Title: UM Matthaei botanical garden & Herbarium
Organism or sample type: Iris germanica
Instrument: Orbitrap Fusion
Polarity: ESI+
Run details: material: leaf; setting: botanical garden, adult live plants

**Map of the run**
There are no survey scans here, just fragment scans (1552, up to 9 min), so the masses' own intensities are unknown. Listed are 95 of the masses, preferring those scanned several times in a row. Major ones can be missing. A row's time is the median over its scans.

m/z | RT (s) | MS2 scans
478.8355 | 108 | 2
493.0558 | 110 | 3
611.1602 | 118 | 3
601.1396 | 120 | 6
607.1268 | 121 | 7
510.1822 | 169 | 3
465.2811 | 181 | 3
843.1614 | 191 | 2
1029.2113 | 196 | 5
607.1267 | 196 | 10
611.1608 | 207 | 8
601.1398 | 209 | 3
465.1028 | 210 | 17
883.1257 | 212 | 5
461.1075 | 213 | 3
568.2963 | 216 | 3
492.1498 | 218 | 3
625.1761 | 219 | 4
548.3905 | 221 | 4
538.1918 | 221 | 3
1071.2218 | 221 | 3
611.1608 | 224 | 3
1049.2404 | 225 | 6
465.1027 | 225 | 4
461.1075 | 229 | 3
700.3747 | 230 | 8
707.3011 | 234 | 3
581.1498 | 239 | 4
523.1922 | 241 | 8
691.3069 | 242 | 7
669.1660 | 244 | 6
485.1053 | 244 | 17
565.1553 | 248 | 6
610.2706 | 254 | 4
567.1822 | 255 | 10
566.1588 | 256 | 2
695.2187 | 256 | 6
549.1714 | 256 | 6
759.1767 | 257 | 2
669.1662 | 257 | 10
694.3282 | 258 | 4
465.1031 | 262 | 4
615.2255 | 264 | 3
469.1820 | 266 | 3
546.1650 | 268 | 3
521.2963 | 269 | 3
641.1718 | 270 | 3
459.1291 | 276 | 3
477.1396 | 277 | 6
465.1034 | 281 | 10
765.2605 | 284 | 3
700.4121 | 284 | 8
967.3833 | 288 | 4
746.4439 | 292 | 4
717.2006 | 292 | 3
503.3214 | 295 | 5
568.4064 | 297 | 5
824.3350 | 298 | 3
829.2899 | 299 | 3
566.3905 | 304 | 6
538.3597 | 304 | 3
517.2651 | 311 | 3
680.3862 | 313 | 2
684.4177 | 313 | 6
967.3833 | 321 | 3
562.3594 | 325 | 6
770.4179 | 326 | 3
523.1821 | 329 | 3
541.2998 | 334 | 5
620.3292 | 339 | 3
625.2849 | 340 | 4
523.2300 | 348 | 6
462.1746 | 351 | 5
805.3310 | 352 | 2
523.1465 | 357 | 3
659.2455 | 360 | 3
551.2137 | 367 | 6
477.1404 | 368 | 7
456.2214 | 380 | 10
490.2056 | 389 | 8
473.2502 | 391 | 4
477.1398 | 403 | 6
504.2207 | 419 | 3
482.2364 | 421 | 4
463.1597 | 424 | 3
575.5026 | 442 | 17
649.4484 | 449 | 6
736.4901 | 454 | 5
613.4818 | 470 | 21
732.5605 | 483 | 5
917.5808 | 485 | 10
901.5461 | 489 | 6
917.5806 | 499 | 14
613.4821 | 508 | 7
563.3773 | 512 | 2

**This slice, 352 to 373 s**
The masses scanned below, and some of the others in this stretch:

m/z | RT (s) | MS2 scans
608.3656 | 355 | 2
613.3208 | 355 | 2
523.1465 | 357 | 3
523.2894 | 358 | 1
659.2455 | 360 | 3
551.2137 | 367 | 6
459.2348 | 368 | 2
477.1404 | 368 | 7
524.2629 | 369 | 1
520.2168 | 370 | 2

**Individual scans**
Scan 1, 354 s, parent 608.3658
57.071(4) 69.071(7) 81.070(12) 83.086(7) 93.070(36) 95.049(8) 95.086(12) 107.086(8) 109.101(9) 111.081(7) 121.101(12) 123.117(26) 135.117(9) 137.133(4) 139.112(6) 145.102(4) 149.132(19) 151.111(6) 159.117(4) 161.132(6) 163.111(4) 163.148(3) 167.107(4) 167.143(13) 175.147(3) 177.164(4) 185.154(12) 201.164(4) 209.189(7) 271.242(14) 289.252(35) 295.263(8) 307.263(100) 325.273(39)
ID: Tentative composition C29H54NO12+.
Assigned peaks: 325.273: C20H37O3+ | 307.263: C20H35O2+ | 295.263: C19H35O2+ | 289.252: C20H33O+ | 271.242: C20H31+ | 209.189: C14H25O+ | 201.164: C15H21+ | 185.154: C11H21O2+ | 167.143: C11H19O+ | 167.107: C10H15O2+ | 161.132: C12H17+ | 151.111: C10H15O+ | 149.132: C11H17+ | 145.102: C11H13+ | 139.112: C9H15O+ | 135.117: C10H15+ | 123.117: C9H15+ | 121.101: C9H13+ | 111.081: C7H11O+ | 109.101: C8H13+ | 107.086: C8H11+ | 95.086: C7H11+ | 95.049: C6H7O+ | 93.070: C7H9+ | 83.086: C6H11+ | 81.070: C6H9+ | 69.071: C5H9+

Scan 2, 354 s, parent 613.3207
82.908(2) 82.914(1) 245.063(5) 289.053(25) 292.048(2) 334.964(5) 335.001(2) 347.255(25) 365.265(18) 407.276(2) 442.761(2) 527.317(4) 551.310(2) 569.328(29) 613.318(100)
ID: Ion C29H50NaO12+, likely [M+Na]+ of C29H50O12; structure open.
Assigned peaks: 613.318: C29H50NaO12+ (precursor) | 569.328: C28H50NaO10+ (loss of CO2) | 527.317: C26H48NaO9+ (loss of C3H2O3) | 407.276: C22H40NaO5+ | 365.265: C20H38NaO4+ | 347.255: C20H36NaO3+ | 289.053: C9H14NaO9+ | 245.063: C8H14NaO7+

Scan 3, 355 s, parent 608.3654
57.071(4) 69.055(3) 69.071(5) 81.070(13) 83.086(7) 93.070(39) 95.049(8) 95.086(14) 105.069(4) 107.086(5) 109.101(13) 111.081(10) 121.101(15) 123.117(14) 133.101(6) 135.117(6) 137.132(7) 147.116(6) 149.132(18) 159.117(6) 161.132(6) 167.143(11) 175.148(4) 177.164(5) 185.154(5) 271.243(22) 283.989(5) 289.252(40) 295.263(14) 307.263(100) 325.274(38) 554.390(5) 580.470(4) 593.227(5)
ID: Elutes with scan 2, and together they fit one molecule, C29H50O12, as [M+Na]+ there and [M+NH4]+ here. The ion is then C29H54NO12+.
Assigned peaks: 325.274: C20H37O3+ | 307.263: C20H35O2+ | 295.263: C19H35O2+ | 289.252: C20H33O+ | 283.989: C6H6NO12+ | 271.243: C20H31+ | 185.154: C11H21O2+ | 177.164: C13H21+ | 175.148: C13H19+ | 167.143: C11H19O+ | 161.132: C12H17+ | 159.117: C12H15+ | 149.132: C11H17+ | 147.116: C11H15+ | 137.132: C10H17+ | 135.117: C10H15+ | 133.101: C10H13+ | 123.117: C9H15+ | 121.101: C9H13+ | 111.081: C7H11O+ | 109.101: C8H13+ | 107.086: C8H11+ | 105.069: C8H9+ | 95.086: C7H11+ | 95.049: C6H7O+ | 93.070: C7H9+ | 83.086: C6H11+ | 81.070: C6H9+ | 69.071: C5H9+

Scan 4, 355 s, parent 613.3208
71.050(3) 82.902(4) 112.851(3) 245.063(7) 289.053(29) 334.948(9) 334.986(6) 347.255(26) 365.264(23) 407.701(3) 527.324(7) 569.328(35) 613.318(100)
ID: Ion C29H50NaO12+, likely [M+Na]+ of C29H50O12; structure open.
Assigned peaks: 613.318: C29H50NaO12+ (precursor) | 569.328: C28H50NaO10+ (loss of CO2) | 527.324: C28H47O9+ (loss of CH3NaO3) | 347.255: C20H36NaO3+ | 289.053: C9H14NaO9+ | 245.063: C8H14NaO7+ | 71.050: C4H7O+

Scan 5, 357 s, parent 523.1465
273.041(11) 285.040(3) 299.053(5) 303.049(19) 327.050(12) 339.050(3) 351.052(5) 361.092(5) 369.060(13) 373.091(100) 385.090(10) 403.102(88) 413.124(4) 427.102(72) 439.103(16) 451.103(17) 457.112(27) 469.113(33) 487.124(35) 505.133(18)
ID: Ion C24H27O13+, likely [M+H]+ of C24H26O13; structure open.
Assigned peaks: 505.133: C24H25O12+ (loss of H2O) | 487.124: C24H23O11+ (loss of 2 H2O) | 469.113: C24H21O10+ (loss of 3 H2O) | 457.112: C23H21O10+ | 451.103: C24H19O9+ | 439.103: C23H19O9+ | 427.102: C22H19O9+ | 403.102: C20H19O9+ | 385.090: C20H17O8+ | 373.091: C19H17O8+ | 361.092: C18H17O8+ | 327.050: C17H11O7+ | 303.049: C15H11O7+ | 273.041: C14H9O6+

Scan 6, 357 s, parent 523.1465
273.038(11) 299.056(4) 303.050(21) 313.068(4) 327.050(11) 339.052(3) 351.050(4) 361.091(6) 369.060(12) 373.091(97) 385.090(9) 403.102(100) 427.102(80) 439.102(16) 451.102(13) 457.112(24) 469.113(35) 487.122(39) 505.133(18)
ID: Ion C24H27O13+, likely [M+H]+ of C24H26O13; structure open.
Assigned peaks: 505.133: C24H25O12+ (loss of H2O) | 487.122: C24H23O11+ (loss of 2 H2O) | 469.113: C24H21O10+ (loss of 3 H2O) | 457.112: C23H21O10+ | 451.102: C24H19O9+ | 439.102: C23H19O9+ | 427.102: C22H19O9+ | 403.102: C20H19O9+ | 373.091: C19H17O8+ | 361.091: C18H17O8+ | 327.050: C17H11O7+ | 303.050: C15H11O7+

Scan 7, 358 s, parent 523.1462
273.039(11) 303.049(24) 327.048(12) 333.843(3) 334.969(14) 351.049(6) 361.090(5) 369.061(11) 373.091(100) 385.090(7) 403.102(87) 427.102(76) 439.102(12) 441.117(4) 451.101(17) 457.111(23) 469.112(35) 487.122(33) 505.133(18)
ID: Ion C24H27O13+, likely [M+H]+ of C24H26O13; structure open.
Assigned peaks: 505.133: C24H25O12+ (loss of H2O) | 487.122: C24H23O11+ (loss of 2 H2O) | 469.112: C24H21O10+ (loss of 3 H2O) | 457.111: C23H21O10+ | 451.101: C24H19O9+ | 439.102: C23H19O9+ | 427.102: C22H19O9+ | 403.102: C20H19O9+ | 373.091: C19H17O8+ | 361.090: C18H17O8+ | 303.049: C15H11O7+ | 273.039: C14H9O6+

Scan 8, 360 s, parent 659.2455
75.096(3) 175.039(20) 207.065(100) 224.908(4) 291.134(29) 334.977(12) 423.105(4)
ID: Formula candidates: C32H39N2O13+, score 0.11. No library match.

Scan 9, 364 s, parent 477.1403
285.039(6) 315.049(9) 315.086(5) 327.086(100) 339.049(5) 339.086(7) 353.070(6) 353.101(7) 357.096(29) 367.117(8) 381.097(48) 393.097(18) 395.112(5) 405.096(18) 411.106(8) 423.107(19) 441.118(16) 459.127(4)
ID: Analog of 2-C-beta-Glucofuranosylmangiferin (O=c1c2cc(O)c(O)cc2oc2cc(O)c(C3OC(C(O)CO)C(O)C3O)c(O)c12); mass difference +54.0470, +C4H6. Likely C23H24O11, observed as [M+H]+. The scaffold is a hypothesis.
Assigned peaks: 459.127: C23H23O10+ (loss of H2O) | 441.118: C23H21O9+ (loss of 2 H2O) | 423.107: C23H19O8+ (loss of 3 H2O) | 411.106: C22H19O8+ | 405.096: C23H17O7+ | 395.112: C22H19O7+ | 393.097: C22H17O7+ | 381.097: C21H17O7+ | 367.117: C21H19O6+ | 357.096: C19H17O7+ | 353.101: C20H17O6+ | 339.086: C19H15O6+ | 327.086: C18H15O6+ | 315.086: C17H15O6+ | 285.039: C15H9O6+

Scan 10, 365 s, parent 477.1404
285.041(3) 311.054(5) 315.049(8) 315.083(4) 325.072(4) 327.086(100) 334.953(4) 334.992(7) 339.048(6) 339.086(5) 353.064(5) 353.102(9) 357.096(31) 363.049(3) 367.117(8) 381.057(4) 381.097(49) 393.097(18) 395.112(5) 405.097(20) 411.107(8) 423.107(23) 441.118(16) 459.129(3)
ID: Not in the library, but it fragments like 2-C-beta-Glucofuranosylmangiferin (O=c1c2cc(O)c(O)cc2oc2cc(O)c(C3OC(C(O)CO)C(O)C3O)c(O)c12) offset by +54.0470 = +C4H6. Likely C23H24O11, observed as [M+H]+. Treat the relationship as a lead only.
Assigned peaks: 459.129: C23H23O10+ (loss of H2O) | 441.118: C23H21O9+ (loss of 2 H2O) | 423.107: C23H19O8+ (loss of 3 H2O) | 411.107: C22H19O8+ | 405.097: C23H17O7+ | 395.112: C22H19O7+ | 393.097: C22H17O7+ | 381.097: C21H17O7+ | 367.117: C21H19O6+ | 357.096: C19H17O7+ | 353.102: C20H17O6+ | 339.086: C19H15O6+ | 327.086: C18H15O6+ | 285.041: C15H9O6+

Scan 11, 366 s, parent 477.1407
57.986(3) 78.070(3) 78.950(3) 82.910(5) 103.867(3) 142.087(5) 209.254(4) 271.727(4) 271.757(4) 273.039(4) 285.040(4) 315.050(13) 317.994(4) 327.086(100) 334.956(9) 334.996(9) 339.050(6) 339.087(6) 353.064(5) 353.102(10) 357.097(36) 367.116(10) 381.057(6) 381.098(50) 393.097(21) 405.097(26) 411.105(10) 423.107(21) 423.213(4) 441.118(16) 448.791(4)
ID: Ion C23H25O11+, likely [M+H]+ of C23H24O11; structure open. Class: Flavonoids.
Assigned peaks: 441.118: C23H21O9+ (loss of 2 H2O) | 423.107: C23H19O8+ (loss of 3 H2O) | 405.097: C23H17O7+ | 393.097: C22H17O7+ | 381.098: C21H17O7+ | 367.116: C21H19O6+ | 357.097: C19H17O7+ | 353.102: C20H17O6+ | 339.087: C19H15O6+ | 327.086: C18H15O6+ | 315.050: C16H11O7+ | 285.040: C15H9O6+ | 273.039: C14H9O6+

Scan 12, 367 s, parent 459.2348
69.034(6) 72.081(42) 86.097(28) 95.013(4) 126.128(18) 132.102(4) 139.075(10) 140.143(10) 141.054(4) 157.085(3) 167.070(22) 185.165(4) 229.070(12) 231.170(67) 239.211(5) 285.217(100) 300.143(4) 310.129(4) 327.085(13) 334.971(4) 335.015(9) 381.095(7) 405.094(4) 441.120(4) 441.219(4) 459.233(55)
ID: Low-mass fragments fit 140.143 C9H18N+, 126.128 C8H16N+, 86.097 C5H12N+, 72.081 C4H10N+, 69.034 C4H5O+. Commonly read as 86.097 (leucine or isoleucine immonium), though other structures fit. No formula scored well. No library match.

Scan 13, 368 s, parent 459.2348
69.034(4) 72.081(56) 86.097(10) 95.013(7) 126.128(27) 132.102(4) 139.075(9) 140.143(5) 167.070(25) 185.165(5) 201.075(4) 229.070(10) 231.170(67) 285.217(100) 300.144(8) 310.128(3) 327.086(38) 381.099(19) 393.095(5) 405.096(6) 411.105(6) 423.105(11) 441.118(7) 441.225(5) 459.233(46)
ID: Low-mass fragments fit 126.128 C8H16N+, 95.013 C5H3O2+, 86.097 C5H12N+, 72.081 C4H10N+. Formula candidates: C21H35N2O9+, score 0.32. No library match.

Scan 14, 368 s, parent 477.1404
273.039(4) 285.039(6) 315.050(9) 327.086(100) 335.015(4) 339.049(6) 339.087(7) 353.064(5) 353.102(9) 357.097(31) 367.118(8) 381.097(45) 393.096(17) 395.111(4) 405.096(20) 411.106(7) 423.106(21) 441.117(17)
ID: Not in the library, but it fragments like 2-C-beta-Glucofuranosylmangiferin (O=c1c2cc(O)c(O)cc2oc2cc(O)c(C3OC(C(O)CO)C(O)C3O)c(O)c12) offset by +54.0470 = +C4H6. Ion C23H25O11+, neutral C23H24O11. The formula is firmer than the structure.
Assigned peaks: 441.117: C23H21O9+ (loss of 2 H2O) | 423.106: C23H19O8+ (loss of 3 H2O) | 411.106: C22H19O8+ | 405.096: C23H17O7+ | 395.111: C22H19O7+ | 393.096: C22H17O7+ | 381.097: C21H17O7+ | 367.118: C21H19O6+ | 357.097: C19H17O7+ | 353.102: C20H17O6+ | 339.087: C19H15O6+ | 327.086: C18H15O6+ | 285.039: C15H9O6+ | 273.039: C14H9O6+

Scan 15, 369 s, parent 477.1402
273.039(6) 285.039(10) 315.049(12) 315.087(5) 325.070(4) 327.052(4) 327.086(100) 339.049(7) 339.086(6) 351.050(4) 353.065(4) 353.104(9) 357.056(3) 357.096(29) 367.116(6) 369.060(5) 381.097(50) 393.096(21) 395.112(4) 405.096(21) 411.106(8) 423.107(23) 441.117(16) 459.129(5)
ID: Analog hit: 2-C-beta-Glucofuranosylmangiferin | O=c1c2cc(O)c(O)cc2oc2cc(O)c(C3OC(C(O)CO)C(O)C3O)c(O)c12 | [M+H]+ | delta +54.0470 | +C4H6. Ion C23H25O11+, neutral C23H24O11. Treat the relationship as a lead only.
Assigned peaks: 459.129: C23H23O10+ (loss of H2O) | 441.117: C23H21O9+ (loss of 2 H2O) | 423.107: C23H19O8+ (loss of 3 H2O) | 411.106: C22H19O8+ | 405.096: C23H17O7+ | 395.112: C22H19O7+ | 393.096: C22H17O7+ | 381.097: C21H17O7+ | 357.096: C19H17O7+ | 353.104: C20H17O6+ | 339.086: C19H15O6+ | 327.086: C18H15O6+ | 327.052: C17H11O7+ | 315.087: C17H15O6+ | 285.039: C15H9O6+ | 273.039: C14H9O6+

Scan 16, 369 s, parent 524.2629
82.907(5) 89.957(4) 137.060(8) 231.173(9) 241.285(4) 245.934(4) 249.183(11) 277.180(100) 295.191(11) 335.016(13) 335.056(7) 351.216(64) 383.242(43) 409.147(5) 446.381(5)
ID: Tentative composition C23H43NO10P+. Another ion of the same compound would help confirm this.
Assigned peaks: 383.242: C21H35O6+ | 351.216: C20H31O5+ | 295.191: C17H27O4+ | 277.180: C17H25O3+ | 137.060: C8H9O2+

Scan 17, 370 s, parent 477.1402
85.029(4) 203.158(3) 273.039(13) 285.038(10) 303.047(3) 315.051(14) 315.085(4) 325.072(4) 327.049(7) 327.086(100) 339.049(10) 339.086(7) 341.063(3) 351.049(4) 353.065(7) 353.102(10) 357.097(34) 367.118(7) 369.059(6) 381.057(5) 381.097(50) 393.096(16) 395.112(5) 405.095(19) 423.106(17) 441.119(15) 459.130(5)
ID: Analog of 2-C-beta-Glucofuranosylmangiferin (O=c1c2cc(O)c(O)cc2oc2cc(O)c(C3OC(C(O)CO)C(O)C3O)c(O)c12); mass difference +54.0470, +C4H6. Formula C23H24O11, [M+H]+. The formula is firmer than the structure.
Assigned peaks: 459.130: C23H23O10+ (loss of H2O) | 441.119: C23H21O9+ (loss of 2 H2O) | 423.106: C23H19O8+ (loss of 3 H2O) | 405.095: C23H17O7+ | 395.112: C22H19O7+ | 393.096: C22H17O7+ | 381.097: C21H17O7+ | 367.118: C21H19O6+ | 357.097: C19H17O7+ | 353.102: C20H17O6+ | 339.086: C19H15O6+ | 327.086: C18H15O6+ | 327.049: C17H11O7+ | 315.085: C17H15O6+ | 285.038: C15H9O6+ | 273.039: C14H9O6+ | 85.029: C4H5O2+

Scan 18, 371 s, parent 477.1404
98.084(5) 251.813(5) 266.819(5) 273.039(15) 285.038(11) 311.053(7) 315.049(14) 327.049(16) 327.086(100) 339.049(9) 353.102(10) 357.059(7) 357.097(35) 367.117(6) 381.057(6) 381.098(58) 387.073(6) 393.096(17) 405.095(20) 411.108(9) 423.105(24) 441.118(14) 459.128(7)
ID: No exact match. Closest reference: 2-C-beta-Glucofuranosylmangiferin, O=c1c2cc(O)c(O)cc2oc2cc(O)c(C3OC(C(O)CO)C(O)C3O)c(O)c12 ([M+H]+ 423.0922), shifted by +54.0470 (+C4H6). That gives C23H24O11 ([M+H]+). Treat the relationship as a lead only.
Assigned peaks: 459.128: C23H23O10+ (loss of H2O) | 441.118: C23H21O9+ (loss of 2 H2O) | 411.108: C22H19O8+ | 393.096: C22H17O7+ | 387.073: C19H15O9+ (loss of C4H10O2) | 381.098: C21H17O7+ | 367.117: C21H19O6+ | 357.097: C19H17O7+ | 357.059: C18H13O8+ | 353.102: C20H17O6+ | 327.086: C18H15O6+ | 327.049: C17H11O7+ | 273.039: C14H9O6+

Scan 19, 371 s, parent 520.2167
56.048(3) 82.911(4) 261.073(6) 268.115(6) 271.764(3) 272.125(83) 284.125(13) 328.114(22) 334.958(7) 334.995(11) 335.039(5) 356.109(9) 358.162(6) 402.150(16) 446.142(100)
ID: Tentative composition C26H34NO10+. Another ion of the same compound would help confirm this.

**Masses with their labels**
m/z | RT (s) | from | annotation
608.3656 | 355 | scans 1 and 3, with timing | probably [M+NH4]+ of the molecule that gives 613.3208 (C29H50O12)
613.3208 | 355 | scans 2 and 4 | probably C29H50O12 [M+Na]+
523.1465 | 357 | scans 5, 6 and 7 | probably C24H26O13 [M+H]+
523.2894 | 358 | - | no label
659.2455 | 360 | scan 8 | no label
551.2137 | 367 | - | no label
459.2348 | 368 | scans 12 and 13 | no label
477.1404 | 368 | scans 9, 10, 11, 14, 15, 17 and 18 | probably C23H24O11 [M+H]+
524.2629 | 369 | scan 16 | tentatively C23H43NO10P+
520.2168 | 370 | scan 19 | tentatively C26H34NO10+

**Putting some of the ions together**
- At 355 s, 2 masses probably come from one molecule, C29H50O12: 613.3208 [M+Na]+ and 608.3656 [M+NH4]+.